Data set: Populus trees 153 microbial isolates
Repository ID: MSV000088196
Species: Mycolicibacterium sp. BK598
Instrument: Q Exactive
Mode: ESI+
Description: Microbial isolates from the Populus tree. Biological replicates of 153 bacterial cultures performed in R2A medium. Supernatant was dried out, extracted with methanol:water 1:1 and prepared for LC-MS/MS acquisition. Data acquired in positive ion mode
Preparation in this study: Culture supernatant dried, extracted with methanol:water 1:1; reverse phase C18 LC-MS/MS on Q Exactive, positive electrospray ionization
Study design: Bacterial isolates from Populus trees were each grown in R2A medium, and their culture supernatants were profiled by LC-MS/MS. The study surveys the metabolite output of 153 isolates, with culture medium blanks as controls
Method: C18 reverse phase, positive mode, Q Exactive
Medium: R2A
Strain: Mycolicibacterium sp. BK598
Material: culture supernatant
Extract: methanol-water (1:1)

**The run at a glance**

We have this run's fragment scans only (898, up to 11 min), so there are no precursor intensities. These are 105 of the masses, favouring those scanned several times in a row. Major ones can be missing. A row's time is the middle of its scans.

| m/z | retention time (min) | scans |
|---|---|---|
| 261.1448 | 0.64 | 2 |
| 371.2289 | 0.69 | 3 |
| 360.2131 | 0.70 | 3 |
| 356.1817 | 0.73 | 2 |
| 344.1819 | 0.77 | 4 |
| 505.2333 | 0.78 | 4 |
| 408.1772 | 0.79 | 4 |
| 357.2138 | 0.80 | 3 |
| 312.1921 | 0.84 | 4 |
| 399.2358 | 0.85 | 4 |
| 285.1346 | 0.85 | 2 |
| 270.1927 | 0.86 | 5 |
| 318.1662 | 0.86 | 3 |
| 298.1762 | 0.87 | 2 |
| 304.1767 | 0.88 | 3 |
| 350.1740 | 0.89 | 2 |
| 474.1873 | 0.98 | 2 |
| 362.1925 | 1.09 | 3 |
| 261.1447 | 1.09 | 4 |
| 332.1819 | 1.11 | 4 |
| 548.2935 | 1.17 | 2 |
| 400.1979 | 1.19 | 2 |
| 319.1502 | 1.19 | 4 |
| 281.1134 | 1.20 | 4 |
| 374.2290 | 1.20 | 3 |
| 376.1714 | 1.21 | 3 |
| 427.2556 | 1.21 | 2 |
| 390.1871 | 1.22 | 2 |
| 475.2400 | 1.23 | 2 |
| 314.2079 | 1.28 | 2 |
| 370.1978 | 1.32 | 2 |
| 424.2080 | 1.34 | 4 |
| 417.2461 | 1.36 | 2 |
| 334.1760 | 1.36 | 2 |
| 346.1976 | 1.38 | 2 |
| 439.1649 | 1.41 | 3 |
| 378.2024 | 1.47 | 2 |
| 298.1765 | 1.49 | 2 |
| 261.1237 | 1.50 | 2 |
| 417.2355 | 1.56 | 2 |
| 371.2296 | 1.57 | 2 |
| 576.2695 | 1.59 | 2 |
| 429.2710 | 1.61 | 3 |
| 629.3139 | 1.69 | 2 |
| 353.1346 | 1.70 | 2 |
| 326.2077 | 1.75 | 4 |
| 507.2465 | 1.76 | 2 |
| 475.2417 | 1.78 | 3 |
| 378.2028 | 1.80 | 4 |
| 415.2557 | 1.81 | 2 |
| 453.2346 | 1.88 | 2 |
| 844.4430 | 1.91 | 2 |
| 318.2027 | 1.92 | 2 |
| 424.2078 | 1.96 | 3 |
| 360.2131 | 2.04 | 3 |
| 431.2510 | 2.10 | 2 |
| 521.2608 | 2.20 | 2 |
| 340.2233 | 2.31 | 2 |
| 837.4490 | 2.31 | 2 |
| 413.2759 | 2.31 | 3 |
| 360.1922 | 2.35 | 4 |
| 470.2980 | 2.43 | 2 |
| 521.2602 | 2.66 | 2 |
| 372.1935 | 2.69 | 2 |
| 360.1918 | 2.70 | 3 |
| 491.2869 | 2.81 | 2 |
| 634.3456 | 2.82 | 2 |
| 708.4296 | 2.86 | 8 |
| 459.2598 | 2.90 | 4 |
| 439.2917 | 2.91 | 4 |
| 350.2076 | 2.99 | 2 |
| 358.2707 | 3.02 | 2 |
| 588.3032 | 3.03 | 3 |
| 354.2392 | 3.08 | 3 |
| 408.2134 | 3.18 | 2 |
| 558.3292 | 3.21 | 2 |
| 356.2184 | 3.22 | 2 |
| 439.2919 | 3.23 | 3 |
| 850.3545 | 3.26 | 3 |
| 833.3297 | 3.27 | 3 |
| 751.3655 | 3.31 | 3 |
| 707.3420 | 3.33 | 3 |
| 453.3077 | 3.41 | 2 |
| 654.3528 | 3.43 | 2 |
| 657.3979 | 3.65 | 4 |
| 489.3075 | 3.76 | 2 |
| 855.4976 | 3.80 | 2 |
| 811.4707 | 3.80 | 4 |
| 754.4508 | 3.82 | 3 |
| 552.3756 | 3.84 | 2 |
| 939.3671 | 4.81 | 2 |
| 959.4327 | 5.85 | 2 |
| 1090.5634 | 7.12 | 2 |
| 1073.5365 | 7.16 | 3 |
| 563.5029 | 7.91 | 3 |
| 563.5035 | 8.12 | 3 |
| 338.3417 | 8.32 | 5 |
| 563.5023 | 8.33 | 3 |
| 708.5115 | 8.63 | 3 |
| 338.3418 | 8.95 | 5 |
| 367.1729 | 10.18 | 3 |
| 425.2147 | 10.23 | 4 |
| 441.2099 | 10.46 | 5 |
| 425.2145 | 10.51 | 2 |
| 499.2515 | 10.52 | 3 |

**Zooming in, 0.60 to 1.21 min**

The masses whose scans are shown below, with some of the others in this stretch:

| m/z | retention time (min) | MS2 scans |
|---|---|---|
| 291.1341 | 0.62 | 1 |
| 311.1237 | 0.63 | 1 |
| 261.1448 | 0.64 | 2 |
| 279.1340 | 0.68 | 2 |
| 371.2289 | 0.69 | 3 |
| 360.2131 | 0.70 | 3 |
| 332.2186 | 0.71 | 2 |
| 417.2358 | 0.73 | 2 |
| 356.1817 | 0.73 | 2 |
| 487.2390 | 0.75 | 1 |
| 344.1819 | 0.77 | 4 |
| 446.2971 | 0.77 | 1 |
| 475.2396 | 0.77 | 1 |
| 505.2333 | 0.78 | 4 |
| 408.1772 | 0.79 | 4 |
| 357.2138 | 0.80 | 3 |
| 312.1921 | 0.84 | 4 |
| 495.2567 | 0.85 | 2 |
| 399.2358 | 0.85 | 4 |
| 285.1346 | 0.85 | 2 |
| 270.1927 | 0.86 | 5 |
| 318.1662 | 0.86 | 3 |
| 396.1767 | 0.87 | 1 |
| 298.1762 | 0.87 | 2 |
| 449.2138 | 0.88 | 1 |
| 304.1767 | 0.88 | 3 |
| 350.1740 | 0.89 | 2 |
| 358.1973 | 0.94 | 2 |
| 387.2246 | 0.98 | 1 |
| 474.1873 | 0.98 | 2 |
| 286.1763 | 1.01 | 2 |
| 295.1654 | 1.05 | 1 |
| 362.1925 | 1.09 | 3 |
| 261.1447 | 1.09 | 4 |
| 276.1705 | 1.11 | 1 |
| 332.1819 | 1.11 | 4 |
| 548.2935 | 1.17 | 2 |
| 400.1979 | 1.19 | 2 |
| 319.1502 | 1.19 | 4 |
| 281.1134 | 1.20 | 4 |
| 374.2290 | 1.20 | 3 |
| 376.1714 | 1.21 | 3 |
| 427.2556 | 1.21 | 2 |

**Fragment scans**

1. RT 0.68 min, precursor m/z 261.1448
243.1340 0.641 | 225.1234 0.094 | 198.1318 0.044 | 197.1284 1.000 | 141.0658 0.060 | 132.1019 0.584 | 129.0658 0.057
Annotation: Composition C11H21N2O5+; not identified further. (p = 1.00). Likely class: Carboxylic acids and derivatives. Possibly formed in the source.
Peak formulas, by exact mass: 243.1340 = C11H19N2O4+ (loss of H2O); 225.1234 = C11H17N2O3+ (loss of 2 H2O); 197.1284 = C10H17N2O2+ (loss of CH2O2 + H2O); 141.0658 = C6H9N2O2+ (loss of C5H12O3); 132.1019 = C6H14NO2+ (loss of C5H7NO3); 129.0658 = C5H9N2O2+ (loss of C6H12O3)

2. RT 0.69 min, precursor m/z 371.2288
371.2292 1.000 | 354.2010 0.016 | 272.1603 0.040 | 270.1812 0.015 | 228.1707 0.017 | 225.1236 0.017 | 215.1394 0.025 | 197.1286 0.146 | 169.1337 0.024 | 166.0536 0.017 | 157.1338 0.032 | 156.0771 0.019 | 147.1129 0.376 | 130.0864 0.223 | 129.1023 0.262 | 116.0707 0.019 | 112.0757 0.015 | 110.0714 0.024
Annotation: Likely formula C17H30N4O5 ([M+H]+, ion C17H31N4O5+). (p = 0.94).
Possible structures for C17H30N4O5 [M+H]+ (probability): 0.24 Pyroglutamylisoleucyllysine, CCC(C)C(NC(=O)C1CCC(=O)N1)C(=O)NC(CCCCN)C(=O)O; 0.18 PyroGlu-Leu-Lys, CC(C)CC(NC(=O)C1CCC(=O)N1)C(=O)NC(CCCCN)C(=O)O; 0.58 something else
Peak formulas, by exact mass: 371.2292 = C17H31N4O5+ precursor; 272.1603 = C12H22N3O4+ (loss of C5H9NO); 270.1812 = C13H24N3O3+ (loss of C4H7NO2); 228.1707 = C11H22N3O2+ (loss of C6H9NO3); 225.1236 = C11H17N2O3+ (loss of C6H14N2O2); 215.1394 = C10H19N2O3+ (loss of C7H12N2O2); 197.1286 = C10H17N2O2+ (loss of C7H14N2O3); 169.1337 = C9H17N2O+; 157.1338 = C8H17N2O+; 156.0771 = C6H10N3O2+; 147.1129 = C6H15N2O2+; 130.0864 = C6H12NO2+; 116.0707 = C5H10NO2+; 112.0757 = C6H10NO+; 110.0714 = C5H8N3+

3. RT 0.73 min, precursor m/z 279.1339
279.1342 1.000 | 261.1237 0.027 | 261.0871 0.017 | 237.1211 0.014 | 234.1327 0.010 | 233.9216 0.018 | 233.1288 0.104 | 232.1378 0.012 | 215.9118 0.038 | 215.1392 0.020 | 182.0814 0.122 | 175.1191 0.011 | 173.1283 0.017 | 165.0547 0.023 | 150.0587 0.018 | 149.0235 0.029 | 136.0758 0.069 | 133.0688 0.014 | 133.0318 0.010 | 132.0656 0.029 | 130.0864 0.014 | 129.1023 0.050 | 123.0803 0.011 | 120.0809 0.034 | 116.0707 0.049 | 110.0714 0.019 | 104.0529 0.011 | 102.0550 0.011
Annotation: Composition C14H19N2O4+; not identified further. (p = 1.00). Likely class: Carboxylic acids and derivatives.
Peak formulas, by exact mass: 279.1342 = C14H19N2O4+ precursor; 261.1237 = C14H17N2O3+ (loss of H2O); 233.1288 = C13H17N2O2+ (loss of CH2O2); 182.0814 = C9H12NO3+ (loss of C5H7NO); 165.0547 = C9H9O3+ (loss of C5H10N2O); 149.0235 = C8H5O3+ (loss of C6H14N2O); 136.0758 = C8H10NO+ (loss of C6H9NO3); 132.0656 = C5H10NO3+ (loss of C9H9NO); 130.0864 = C6H12NO2+ (loss of C8H7NO2); 123.0803 = C8H11O+ (loss of C6H8N2O3); 116.0707 = C5H10NO2+ (loss of C9H9NO2); 102.0550 = C4H8NO2+ (loss of C10H11NO2)

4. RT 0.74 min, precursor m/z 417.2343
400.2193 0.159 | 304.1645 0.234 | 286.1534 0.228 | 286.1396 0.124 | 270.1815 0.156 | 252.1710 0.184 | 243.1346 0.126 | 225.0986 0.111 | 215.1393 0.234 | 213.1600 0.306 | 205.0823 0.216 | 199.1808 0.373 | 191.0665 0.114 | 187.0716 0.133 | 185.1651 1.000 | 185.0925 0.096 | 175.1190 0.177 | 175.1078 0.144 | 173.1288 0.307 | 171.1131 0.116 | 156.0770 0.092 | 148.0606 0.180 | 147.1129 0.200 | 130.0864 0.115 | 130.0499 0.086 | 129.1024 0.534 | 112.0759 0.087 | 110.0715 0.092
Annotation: Likely formula C18H32N4O7 ([M+H]+, ion C18H33N4O7+). (p = 0.97).
Peak formulas, by exact mass: 286.1534 = C13H22N2O5+•; 286.1396 = C12H20N3O5+ (loss of C6H13NO2); 270.1815 = C13H24N3O3+ (loss of C5H9NO4); 252.1710 = C13H22N3O2+ (loss of C5H11NO5); 243.1346 = C11H19N2O4+ (loss of C7H14N2O3); 225.0986 = C9H13N4O3+ (loss of C9H20O4); 215.1393 = C10H19N2O3+; 213.1600 = C11H21N2O2+; 205.0823 = C7H13N2O5+; 199.1808 = C11H23N2O+; 191.0665 = C6H11N2O5+; 187.0716 = C7H11N2O4+; 185.1651 = C10H21N2O+; 185.0925 = C8H13N2O3+; 175.1190 = C6H15N4O2+; 175.1078 = C7H15N2O3+; 173.1288 = C8H17N2O2+; 171.1131 = C8H15N2O2+; 156.0770 = C6H10N3O2+; 148.0606 = C5H10NO4+; 147.1129 = C6H15N2O2+; 130.0864 = C6H12NO2+; 130.0499 = C5H8NO3+; 112.0759 = C6H10NO+; 110.0715 = C5H8N3+

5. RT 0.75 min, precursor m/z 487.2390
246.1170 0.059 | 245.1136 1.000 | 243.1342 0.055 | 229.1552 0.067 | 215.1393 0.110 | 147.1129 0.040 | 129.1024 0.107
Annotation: Composition C21H35N4O9+; not identified further. (p = 0.99).
Peak formulas, by exact mass: 245.1136 = C10H17N2O5+; 243.1342 = C11H19N2O4+; 229.1552 = C11H21N2O3+; 215.1393 = C10H19N2O3+; 147.1129 = C6H15N2O2+

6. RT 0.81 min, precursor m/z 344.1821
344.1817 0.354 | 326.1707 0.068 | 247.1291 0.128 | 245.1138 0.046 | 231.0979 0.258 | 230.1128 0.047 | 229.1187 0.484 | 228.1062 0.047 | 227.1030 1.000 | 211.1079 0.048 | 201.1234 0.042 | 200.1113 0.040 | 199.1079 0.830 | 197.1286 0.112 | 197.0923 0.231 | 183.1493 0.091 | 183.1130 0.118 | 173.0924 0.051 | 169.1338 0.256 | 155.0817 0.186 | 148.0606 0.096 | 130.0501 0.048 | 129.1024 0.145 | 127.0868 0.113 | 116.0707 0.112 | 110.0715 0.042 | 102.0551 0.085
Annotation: Likely formula C15H25N3O6 ([M+H]+, ion C15H26N3O6+). (p = 0.99). Likely class: Carboxylic acids and derivatives.
Possible structures for C15H25N3O6 [M+H]+ (probability): 0.43 Pro-Glu-Val, CC(C)C(NC(=O)C(CCC(=O)O)NC(=O)C1CCCN1)C(=O)O; 0.57 something else
Peak formulas, by exact mass: 344.1817 = C15H26N3O6+ precursor; 326.1707 = C15H24N3O5+ (loss of H2O); 247.1291 = C10H19N2O5+ (loss of C5H7NO); 245.1138 = C10H17N2O5+ (loss of C5H9NO); 231.0979 = C9H15N2O5+ (loss of C6H11NO); 230.1128 = C9H16N3O4+ (loss of C6H10O2); 229.1187 = C10H17N2O4+ (loss of C5H9NO2); 227.1030 = C10H15N2O4+ (loss of C5H11NO2); 211.1079 = C10H15N2O3+ (loss of C5H11NO3); 201.1234 = C9H17N2O3+ (loss of C6H9NO3); 199.1079 = C9H15N2O3+ (loss of C6H11NO3); 197.1286 = C10H17N2O2+ (loss of C5H9NO4); 197.0923 = C9H13N2O3+ (loss of C6H13NO3); 183.1493 = C10H19N2O+ (loss of C5H7NO5); 183.1130 = C9H15N2O2+ (loss of C6H11NO4); 173.0924 = C7H13N2O3+ (loss of C8H13NO3); 169.1338 = C9H17N2O+ (loss of C6H9NO5); 155.0817 = C7H11N2O2+ (loss of C8H15NO4); 148.0606 = C5H10NO4+ (loss of C10H16N2O2); 130.0501 = C5H8NO3+; 127.0868 = C6H11N2O+; 116.0707 = C5H10NO2+; 110.0715 = C5H8N3+; 102.0551 = C4H8NO2+

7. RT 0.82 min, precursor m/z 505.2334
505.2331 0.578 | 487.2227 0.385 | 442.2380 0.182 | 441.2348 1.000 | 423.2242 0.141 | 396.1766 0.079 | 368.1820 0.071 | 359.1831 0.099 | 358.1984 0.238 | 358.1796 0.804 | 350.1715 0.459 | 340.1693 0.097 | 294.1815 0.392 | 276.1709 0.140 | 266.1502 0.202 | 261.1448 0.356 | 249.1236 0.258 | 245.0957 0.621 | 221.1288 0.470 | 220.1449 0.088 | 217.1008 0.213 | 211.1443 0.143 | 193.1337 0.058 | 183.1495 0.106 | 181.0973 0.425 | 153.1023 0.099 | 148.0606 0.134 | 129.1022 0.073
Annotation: Likely formula C21H36N4O8S ([M+H]+, ion C21H37N4O8S+). (p = 0.97). Likely class: Polypeptides.
Peak formulas, by exact mass: 505.2331 = C21H37N4O8S+ precursor; 487.2227 = C21H35N4O7S+ (loss of H2O); 441.2348 = C20H33N4O7+ (loss of CH4OS); 423.2242 = C20H31N4O6+; 396.1766 = C18H26N3O7+; 368.1820 = C17H26N3O6+ (loss of C4H11NO2S); 358.1984 = C16H28N3O6+ (loss of C5H9NO2S); 358.1796 = C16H28N3O4S+ (loss of C5H9NO4); 350.1715 = C17H24N3O5+; 340.1693 = C16H26N3O3S+ (loss of C5H11NO5); 294.1815 = C15H24N3O3+; 276.1709 = C15H22N3O2+; 266.1502 = C13H20N3O3+; 261.1448 = C11H21N2O5+; 249.1236 = C13H17N2O3+; 221.1288 = C12H17N2O2+; 220.1449 = C12H18N3O+; 211.1443 = C11H19N2O2+; 193.1337 = C11H17N2O+; 183.1495 = C10H19N2O+; 181.0973 = C9H13N2O2+; 153.1023 = C8H13N2O+; 148.0606 = C5H10NO4+

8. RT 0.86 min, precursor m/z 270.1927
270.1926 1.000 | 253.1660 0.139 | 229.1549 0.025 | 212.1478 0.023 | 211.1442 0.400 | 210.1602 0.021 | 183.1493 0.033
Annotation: Likely formula C12H23N5O2 ([M+H]+, ion C12H24N5O2+). (p = 0.99). Likely class: Carboxylic acids and derivatives.
Possible structures for C12H23N5O2 [M+H]+ (probability): 0.42 cyclo(L-Leu-Arg), CC(C)CC1NC(=O)C(CCCNC(=N)N)NC1=O; 0.04 CCC(C)C1NC(=O)C(CCCNC(=N)N)NC1=O (in silico); 0.54 something else
Peak formulas, by exact mass: 270.1926 = C12H24N5O2+ precursor; 253.1660 = C12H21N4O2+ (loss of NH3); 211.1442 = C11H19N2O2+ (loss of CH5N3); 210.1602 = C11H20N3O+ (loss of CH4N2O); 183.1493 = C10H19N2O+ (loss of C2H5N3O)

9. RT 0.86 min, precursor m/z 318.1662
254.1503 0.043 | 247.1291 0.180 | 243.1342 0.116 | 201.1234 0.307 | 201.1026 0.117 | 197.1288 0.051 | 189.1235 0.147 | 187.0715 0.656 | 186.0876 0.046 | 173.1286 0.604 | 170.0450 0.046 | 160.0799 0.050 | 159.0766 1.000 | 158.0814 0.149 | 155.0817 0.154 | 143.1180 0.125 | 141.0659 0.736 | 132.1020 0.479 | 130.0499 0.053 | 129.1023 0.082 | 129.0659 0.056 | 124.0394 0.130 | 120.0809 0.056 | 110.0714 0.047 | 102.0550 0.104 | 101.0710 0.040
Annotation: Likely formula C13H23N3O6 ([M+H]+, ion C13H24N3O6+). (p = 0.99).
Peak formulas, by exact mass: 254.1503 = C12H20N3O3+ (loss of CH2O2 + H2O); 247.1291 = C10H19N2O5+ (loss of C3H5NO); 243.1342 = C11H19N2O4+ (loss of C2H5NO2); 201.1234 = C9H17N2O3+ (loss of C4H7NO3); 201.1026 = C12H13N2O+; 197.1288 = C10H17N2O2+ (loss of C3H7NO4); 189.1235 = C8H17N2O3+ (loss of C5H7NO3); 187.0715 = C7H11N2O4+ (loss of C6H13NO2); 186.0876 = C7H12N3O3+ (loss of C6H12O3); 173.1286 = C8H17N2O2+ (loss of C5H7NO4); 170.0450 = C7H8NO4+ (loss of C6H16N2O2); 159.0766 = C6H11N2O3+ (loss of C7H13NO3); 158.0814 = C7H12NO3+ (loss of C6H12N2O3); 155.0817 = C7H11N2O2+ (loss of C6H13NO4); 143.1180 = C7H15N2O+ (loss of C6H9NO5); 141.0659 = C6H9N2O2+ (loss of C7H15NO4); 132.1020 = C6H14NO2+ (loss of C7H10N2O4); 130.0499 = C5H8NO3+ (loss of C8H16N2O3); 129.0659 = C5H9N2O2+ (loss of C8H15NO4); 124.0394 = C6H6NO2+ (loss of C7H18N2O4); 110.0714 = C5H8N3+; 102.0550 = C4H8NO2+; 101.0710 = C4H9N2O+

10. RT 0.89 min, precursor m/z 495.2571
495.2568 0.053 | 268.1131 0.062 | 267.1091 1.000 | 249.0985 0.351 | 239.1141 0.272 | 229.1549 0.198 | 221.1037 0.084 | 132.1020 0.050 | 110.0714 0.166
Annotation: Composition C22H35N6O7+; not identified further. (p = 1.00). Likely class: Polypeptides.
Peak formulas, by exact mass: 495.2568 = C22H35N6O7+ precursor; 267.1091 = C11H15N4O4+; 249.0985 = C11H13N4O3+; 239.1141 = C10H15N4O3+; 229.1549 = C11H21N2O3+; 221.1037 = C10H13N4O2+; 132.1020 = C6H14NO2+; 110.0714 = C5H8N3+

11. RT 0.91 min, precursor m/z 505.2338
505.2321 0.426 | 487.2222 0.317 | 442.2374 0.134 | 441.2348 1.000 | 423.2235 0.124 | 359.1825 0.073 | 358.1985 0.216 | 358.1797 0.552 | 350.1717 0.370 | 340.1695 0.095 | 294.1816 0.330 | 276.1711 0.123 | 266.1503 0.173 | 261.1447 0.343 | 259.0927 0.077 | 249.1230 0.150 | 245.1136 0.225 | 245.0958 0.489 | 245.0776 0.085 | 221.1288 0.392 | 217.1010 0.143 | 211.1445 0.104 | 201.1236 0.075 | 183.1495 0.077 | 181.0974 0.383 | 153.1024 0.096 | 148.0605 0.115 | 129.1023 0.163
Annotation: Likely formula C21H36N4O8S ([M+H]+, ion C21H37N4O8S+). (p = 0.97). Likely class: Polypeptides.
Peak formulas, by exact mass: 505.2321 = C21H37N4O8S+ precursor; 487.2222 = C21H35N4O7S+ (loss of H2O); 441.2348 = C20H33N4O7+ (loss of CH4OS); 423.2235 = C20H31N4O6+; 358.1985 = C16H28N3O6+ (loss of C5H9NO2S); 358.1797 = C16H28N3O4S+ (loss of C5H9NO4); 350.1717 = C17H24N3O5+; 340.1695 = C16H26N3O3S+ (loss of C5H11NO5); 294.1816 = C15H24N3O3+; 276.1711 = C15H22N3O2+; 266.1503 = C13H20N3O3+; 261.1447 = C11H21N2O5+; 259.0927 = C10H15N2O6+; 249.1230 = C13H17N2O3+; 245.1136 = C10H17N2O5+; 245.0776 = C9H13N2O6+; 221.1288 = C12H17N2O2+; 211.1445 = C11H19N2O2+; 201.1236 = C9H17N2O3+; 183.1495 = C10H19N2O+; 181.0974 = C9H13N2O2+; 153.1024 = C8H13N2O+; 148.0605 = C5H10NO4+

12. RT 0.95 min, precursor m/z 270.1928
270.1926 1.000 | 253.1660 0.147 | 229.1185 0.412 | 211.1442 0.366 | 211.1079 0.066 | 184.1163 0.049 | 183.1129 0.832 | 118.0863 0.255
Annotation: Likely formula C12H23N5O2 ([M+H]+, ion C12H24N5O2+). (p = 0.96). Likely class: Carboxylic acids and derivatives.
Possible structures for C12H23N5O2 [M+H]+ (probability): 0.50 cyclo(L-Leu-Arg), CC(C)CC1NC(=O)C(CCCNC(=N)N)NC1=O; 0.06 CCC(C)C1NC(=O)C(CCCNC(=N)N)NC1=O (in silico); 0.44 something else
Peak formulas, by exact mass: 270.1926 = C12H24N5O2+ precursor; 253.1660 = C12H21N4O2+ (loss of NH3); 211.1442 = C11H19N2O2+ (loss of CH5N3); 183.1129 = C9H15N2O2+ (loss of C3H9N3); 118.0863 = C5H12NO2+ (loss of C7H12N4)

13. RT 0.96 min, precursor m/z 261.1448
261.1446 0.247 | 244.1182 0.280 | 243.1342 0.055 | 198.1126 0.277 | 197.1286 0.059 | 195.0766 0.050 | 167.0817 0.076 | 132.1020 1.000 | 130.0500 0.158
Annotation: Composition C11H21N2O5+; not identified further. (p = 1.00). Likely class: Carboxylic acids and derivatives.
Peak formulas, by exact mass: 261.1446 = C11H21N2O5+ precursor; 244.1182 = C11H18NO5+ (loss of NH3); 243.1342 = C11H19N2O4+ (loss of H2O); 198.1126 = C10H16NO3+ (loss of CH5NO2); 197.1286 = C10H17N2O2+ (loss of CH2O2 + H2O); 195.0766 = C9H11N2O3+; 167.0817 = C8H11N2O2+; 132.1020 = C6H14NO2+ (loss of C5H7NO3); 130.0500 = C5H8NO3+ (loss of C6H13NO2)

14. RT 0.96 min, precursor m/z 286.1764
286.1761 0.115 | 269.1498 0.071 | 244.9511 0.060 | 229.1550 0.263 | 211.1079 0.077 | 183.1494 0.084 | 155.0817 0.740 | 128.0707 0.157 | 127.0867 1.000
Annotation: Likely formula C13H23N3O4 ([M+H]+, ion C13H24N3O4+). (p = 0.97). Likely class: Polypeptides.
Possible structures for C13H23N3O4 [M+H]+ (probability): 0.20 Gly-Pro-Ile, CCC(C)C(NC(=O)C1CCCN1C(=O)CN)C(=O)O; 0.17 Gly-Pro-Leu, CC(C)CC(NC(=O)C1CCCN1C(=O)CN)C(=O)O; 0.63 something else
Peak formulas, by exact mass: 286.1761 = C13H24N3O4+ precursor; 269.1498 = C13H21N2O4+ (loss of NH3); 229.1550 = C11H21N2O3+ (loss of C2H3NO); 211.1079 = C10H15N2O3+ (loss of C3H9NO); 183.1494 = C10H19N2O+ (loss of C3H5NO3); 155.0817 = C7H11N2O2+ (loss of C6H13NO2); 128.0707 = C6H10NO2+ (loss of C7H14N2O2); 127.0867 = C6H11N2O+ (loss of C7H13NO3)

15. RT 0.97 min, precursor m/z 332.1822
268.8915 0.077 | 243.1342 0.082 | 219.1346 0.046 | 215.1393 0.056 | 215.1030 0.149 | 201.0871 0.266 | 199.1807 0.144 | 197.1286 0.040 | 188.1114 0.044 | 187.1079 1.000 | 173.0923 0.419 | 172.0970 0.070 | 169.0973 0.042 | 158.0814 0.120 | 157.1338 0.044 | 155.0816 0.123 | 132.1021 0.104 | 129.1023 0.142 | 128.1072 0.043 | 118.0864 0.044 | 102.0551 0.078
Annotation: Likely formula C14H25N3O6 ([M+H]+, ion C14H26N3O6+). (p = 0.99).
Peak formulas, by exact mass: 243.1342 = C11H19N2O4+ (loss of C3H7NO2); 219.1346 = C9H19N2O4+ (loss of C5H7NO2); 215.1393 = C10H19N2O3+ (loss of C4H7NO3); 215.1030 = C9H15N2O4+ (loss of C5H11NO2); 201.0871 = C8H13N2O4+ (loss of C6H13NO2); 199.1807 = C11H23N2O+ (loss of C3H3NO5); 197.1286 = C10H17N2O2+ (loss of C4H9NO4); 187.1079 = C8H15N2O3+ (loss of C6H11NO3); 173.0923 = C7H13N2O3+ (loss of C7H13NO3); 172.0970 = C8H14NO3+ (loss of C6H12N2O3); 169.0973 = C8H13N2O2+ (loss of C6H13NO4); 158.0814 = C7H12NO3+ (loss of C7H14N2O3); 157.1338 = C8H17N2O+ (loss of C6H9NO5); 155.0816 = C7H11N2O2+ (loss of C7H15NO4); 132.1021 = C6H14NO2+; 128.1072 = C7H14NO+; 118.0864 = C5H12NO2+; 102.0551 = C4H8NO2+

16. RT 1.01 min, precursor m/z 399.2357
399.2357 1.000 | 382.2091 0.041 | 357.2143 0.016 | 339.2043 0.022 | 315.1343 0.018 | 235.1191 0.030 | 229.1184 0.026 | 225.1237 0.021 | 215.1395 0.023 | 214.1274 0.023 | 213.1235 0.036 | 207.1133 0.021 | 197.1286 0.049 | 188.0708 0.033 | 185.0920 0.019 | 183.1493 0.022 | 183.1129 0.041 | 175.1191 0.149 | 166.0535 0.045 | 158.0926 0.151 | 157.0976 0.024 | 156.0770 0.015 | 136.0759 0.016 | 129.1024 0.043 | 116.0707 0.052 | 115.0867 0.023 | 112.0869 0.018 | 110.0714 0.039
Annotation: Best ion formula, uncertain: C17H31N6O5+. (p = 0.56).
Peak formulas, by exact mass: 399.2357 = C17H31N6O5+ precursor; 382.2091 = C17H28N5O5+ (loss of NH3); 357.2143 = C16H29N4O5+ (loss of CH2N2); 339.2043 = C16H27N4O4+ (loss of CH4N2O); 235.1191 = C11H15N4O2+ (loss of C6H16N2O3); 229.1184 = C10H17N2O4+ (loss of C7H14N4O); 225.1237 = C11H17N2O3+ (loss of C6H14N4O2); 215.1395 = C10H19N2O3+ (loss of C7H12N4O2); 213.1235 = C10H17N2O3+ (loss of C7H14N4O2); 207.1133 = C11H15N2O2+ (loss of C6H16N4O3); 197.1286 = C10H17N2O2+; 188.0708 = C11H10NO2+; 185.0920 = C8H13N2O3+; 183.1493 = C10H19N2O+; 183.1129 = C9H15N2O2+; 175.1191 = C6H15N4O2+; 166.0535 = C11H6N2+•; 158.0926 = C6H12N3O2+; 157.0976 = C7H13N2O2+; 156.0770 = C6H10N3O2+; 136.0759 = C8H10NO+; 116.0707 = C5H10NO2+; 115.0867 = C5H11N2O+; 112.0869 = C5H10N3+; 110.0714 = C5H8N3+

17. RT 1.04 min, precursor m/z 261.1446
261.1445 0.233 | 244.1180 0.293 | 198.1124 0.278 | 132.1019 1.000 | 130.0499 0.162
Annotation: Composition C11H21N2O5+; not identified further. (p = 1.00). Likely class: Carboxylic acids and derivatives. Possibly formed in the source.
Peak formulas, by exact mass: 261.1445 = C11H21N2O5+ precursor; 244.1180 = C11H18NO5+ (loss of NH3); 198.1124 = C10H16NO3+ (loss of CH5NO2); 132.1019 = C6H14NO2+ (loss of C5H7NO3); 130.0499 = C5H8NO3+ (loss of C6H13NO2)

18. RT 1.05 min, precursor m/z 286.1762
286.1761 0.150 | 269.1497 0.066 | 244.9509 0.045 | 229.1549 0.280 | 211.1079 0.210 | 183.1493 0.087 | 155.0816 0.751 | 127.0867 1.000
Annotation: Likely formula C13H23N3O4 ([M+H]+, ion C13H24N3O4+). (p = 0.97). Likely class: Polypeptides.
Possible structures for C13H23N3O4 [M+H]+ (probability): 0.20 Gly-Pro-Ile, CCC(C)C(NC(=O)C1CCCN1C(=O)CN)C(=O)O; 0.17 Gly-Pro-Leu, CC(C)CC(NC(=O)C1CCCN1C(=O)CN)C(=O)O; 0.63 something else
Peak formulas, by exact mass: 286.1761 = C13H24N3O4+ precursor; 269.1497 = C13H21N2O4+ (loss of NH3); 229.1549 = C11H21N2O3+ (loss of C2H3NO); 211.1079 = C10H15N2O3+ (loss of C3H9NO); 183.1493 = C10H19N2O+ (loss of C3H5NO3); 155.0816 = C7H11N2O2+ (loss of C6H13NO2); 127.0867 = C6H11N2O+ (loss of C7H13NO3)

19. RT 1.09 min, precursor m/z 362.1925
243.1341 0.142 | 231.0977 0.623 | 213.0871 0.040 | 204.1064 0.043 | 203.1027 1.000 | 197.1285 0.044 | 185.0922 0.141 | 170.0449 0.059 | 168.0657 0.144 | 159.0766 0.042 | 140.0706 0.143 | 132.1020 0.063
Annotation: Likely formula C15H27N3O7 ([M+H]+, ion C15H28N3O7+). (p = 1.00).
Peak formulas, by exact mass: 243.1341 = C11H19N2O4+ (loss of C4H9NO3); 231.0977 = C9H15N2O5+ (loss of C6H13NO2); 213.0871 = C9H13N2O4+ (loss of C6H15NO3); 203.1027 = C8H15N2O4+ (loss of C7H13NO3); 197.1285 = C10H17N2O2+ (loss of C5H11NO5); 185.0922 = C8H13N2O3+ (loss of C7H15NO4); 170.0449 = C7H8NO4+ (loss of C8H20N2O3); 168.0657 = C8H10NO3+ (loss of C7H18N2O4); 159.0766 = C6H11N2O3+; 140.0706 = C7H10NO2+; 132.1020 = C6H14NO2+

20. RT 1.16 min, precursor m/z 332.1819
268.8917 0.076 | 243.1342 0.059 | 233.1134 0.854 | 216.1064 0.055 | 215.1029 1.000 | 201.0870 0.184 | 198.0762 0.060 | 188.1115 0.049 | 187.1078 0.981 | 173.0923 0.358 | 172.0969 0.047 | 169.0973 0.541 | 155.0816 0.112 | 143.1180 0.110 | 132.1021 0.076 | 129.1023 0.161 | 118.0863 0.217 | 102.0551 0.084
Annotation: Likely formula C14H25N3O6 ([M+H]+, ion C14H26N3O6+). (p = 1.00).
Peak formulas, by exact mass: 243.1342 = C11H19N2O4+ (loss of C3H7NO2); 233.1134 = C9H17N2O5+ (loss of C5H9NO); 215.1029 = C9H15N2O4+ (loss of C5H11NO2); 201.0870 = C8H13N2O4+ (loss of C6H13NO2); 198.0762 = C9H12NO4+ (loss of C5H14N2O2); 187.1078 = C8H15N2O3+ (loss of C6H11NO3); 173.0923 = C7H13N2O3+ (loss of C7H13NO3); 172.0969 = C8H14NO3+ (loss of C6H12N2O3); 169.0973 = C8H13N2O2+ (loss of C6H13NO4); 155.0816 = C7H11N2O2+ (loss of C7H15NO4); 143.1180 = C7H15N2O+ (loss of C7H11NO5); 132.1021 = C6H14NO2+; 118.0863 = C5H12NO2+; 102.0551 = C4H8NO2+

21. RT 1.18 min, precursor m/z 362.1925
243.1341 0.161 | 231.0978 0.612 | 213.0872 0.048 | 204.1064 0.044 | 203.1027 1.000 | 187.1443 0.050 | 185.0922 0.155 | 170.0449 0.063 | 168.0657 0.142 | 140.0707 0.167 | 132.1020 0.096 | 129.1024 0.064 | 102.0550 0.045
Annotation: Likely formula C15H27N3O7 ([M+H]+, ion C15H28N3O7+). (p = 1.00).
Peak formulas, by exact mass: 243.1341 = C11H19N2O4+ (loss of C4H9NO3); 231.0978 = C9H15N2O5+ (loss of C6H13NO2); 213.0872 = C9H13N2O4+ (loss of C6H15NO3); 203.1027 = C8H15N2O4+ (loss of C7H13NO3); 187.1443 = C9H19N2O2+ (loss of C6H9NO5); 185.0922 = C8H13N2O3+ (loss of C7H15NO4); 170.0449 = C7H8NO4+ (loss of C8H20N2O3); 168.0657 = C8H10NO3+ (loss of C7H18N2O4); 140.0707 = C7H10NO2+; 132.1020 = C6H14NO2+; 102.0550 = C4H8NO2+

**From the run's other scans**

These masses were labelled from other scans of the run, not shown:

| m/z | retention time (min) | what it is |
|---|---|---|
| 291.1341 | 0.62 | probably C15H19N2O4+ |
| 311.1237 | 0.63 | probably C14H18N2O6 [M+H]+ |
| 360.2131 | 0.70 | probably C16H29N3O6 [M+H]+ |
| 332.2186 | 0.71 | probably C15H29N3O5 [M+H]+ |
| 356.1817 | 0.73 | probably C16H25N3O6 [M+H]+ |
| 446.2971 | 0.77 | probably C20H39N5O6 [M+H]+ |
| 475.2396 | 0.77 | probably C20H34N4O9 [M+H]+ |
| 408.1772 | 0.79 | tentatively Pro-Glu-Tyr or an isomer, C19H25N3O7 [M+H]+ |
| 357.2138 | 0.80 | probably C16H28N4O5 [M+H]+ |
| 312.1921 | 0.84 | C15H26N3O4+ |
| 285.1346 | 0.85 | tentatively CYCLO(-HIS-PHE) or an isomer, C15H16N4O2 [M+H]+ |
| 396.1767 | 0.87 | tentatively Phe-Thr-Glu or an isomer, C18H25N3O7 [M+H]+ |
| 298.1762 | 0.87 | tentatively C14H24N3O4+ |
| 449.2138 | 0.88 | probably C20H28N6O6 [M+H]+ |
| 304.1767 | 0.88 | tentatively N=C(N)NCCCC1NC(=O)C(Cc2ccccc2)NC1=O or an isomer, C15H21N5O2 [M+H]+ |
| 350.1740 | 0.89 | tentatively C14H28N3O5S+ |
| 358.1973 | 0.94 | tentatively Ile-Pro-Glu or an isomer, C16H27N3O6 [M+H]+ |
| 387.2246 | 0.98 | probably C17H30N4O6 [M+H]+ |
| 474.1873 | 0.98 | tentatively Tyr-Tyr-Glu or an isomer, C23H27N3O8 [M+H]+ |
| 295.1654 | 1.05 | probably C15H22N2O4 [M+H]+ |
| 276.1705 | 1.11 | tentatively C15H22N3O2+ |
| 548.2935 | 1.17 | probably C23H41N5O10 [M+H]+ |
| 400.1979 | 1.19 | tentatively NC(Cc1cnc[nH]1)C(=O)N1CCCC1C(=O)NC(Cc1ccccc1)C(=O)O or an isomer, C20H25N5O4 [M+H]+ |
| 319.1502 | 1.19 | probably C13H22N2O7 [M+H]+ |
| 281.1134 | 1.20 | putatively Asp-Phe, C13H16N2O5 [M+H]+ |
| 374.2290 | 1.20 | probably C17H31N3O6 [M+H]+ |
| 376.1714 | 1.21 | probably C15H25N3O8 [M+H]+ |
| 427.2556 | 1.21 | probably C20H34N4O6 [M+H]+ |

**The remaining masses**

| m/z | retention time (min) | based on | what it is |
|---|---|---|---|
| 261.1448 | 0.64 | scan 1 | C11H21N2O5+ |
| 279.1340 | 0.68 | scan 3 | C14H19N2O4+ |
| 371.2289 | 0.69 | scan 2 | probably C17H30N4O5 [M+H]+ |
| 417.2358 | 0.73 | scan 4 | probably C18H32N4O7 [M+H]+ |
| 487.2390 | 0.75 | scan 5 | C21H35N4O9+ |
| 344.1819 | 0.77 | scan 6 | probably C15H25N3O6 [M+H]+ |
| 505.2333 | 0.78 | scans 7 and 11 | probably C21H36N4O8S [M+H]+ |
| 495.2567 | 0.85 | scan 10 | C22H35N6O7+ |
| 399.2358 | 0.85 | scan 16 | tentatively C17H31N6O5+ |
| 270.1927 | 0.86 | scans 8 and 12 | probably C12H23N5O2 [M+H]+ |
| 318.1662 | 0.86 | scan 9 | probably C13H23N3O6 [M+H]+ |
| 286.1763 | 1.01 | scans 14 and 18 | probably C13H23N3O4 [M+H]+ |
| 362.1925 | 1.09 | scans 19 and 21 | probably C15H27N3O7 [M+H]+ |
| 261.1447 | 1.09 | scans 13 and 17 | C11H21N2O5+ |
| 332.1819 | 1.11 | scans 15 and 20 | probably C14H25N3O6 [M+H]+ |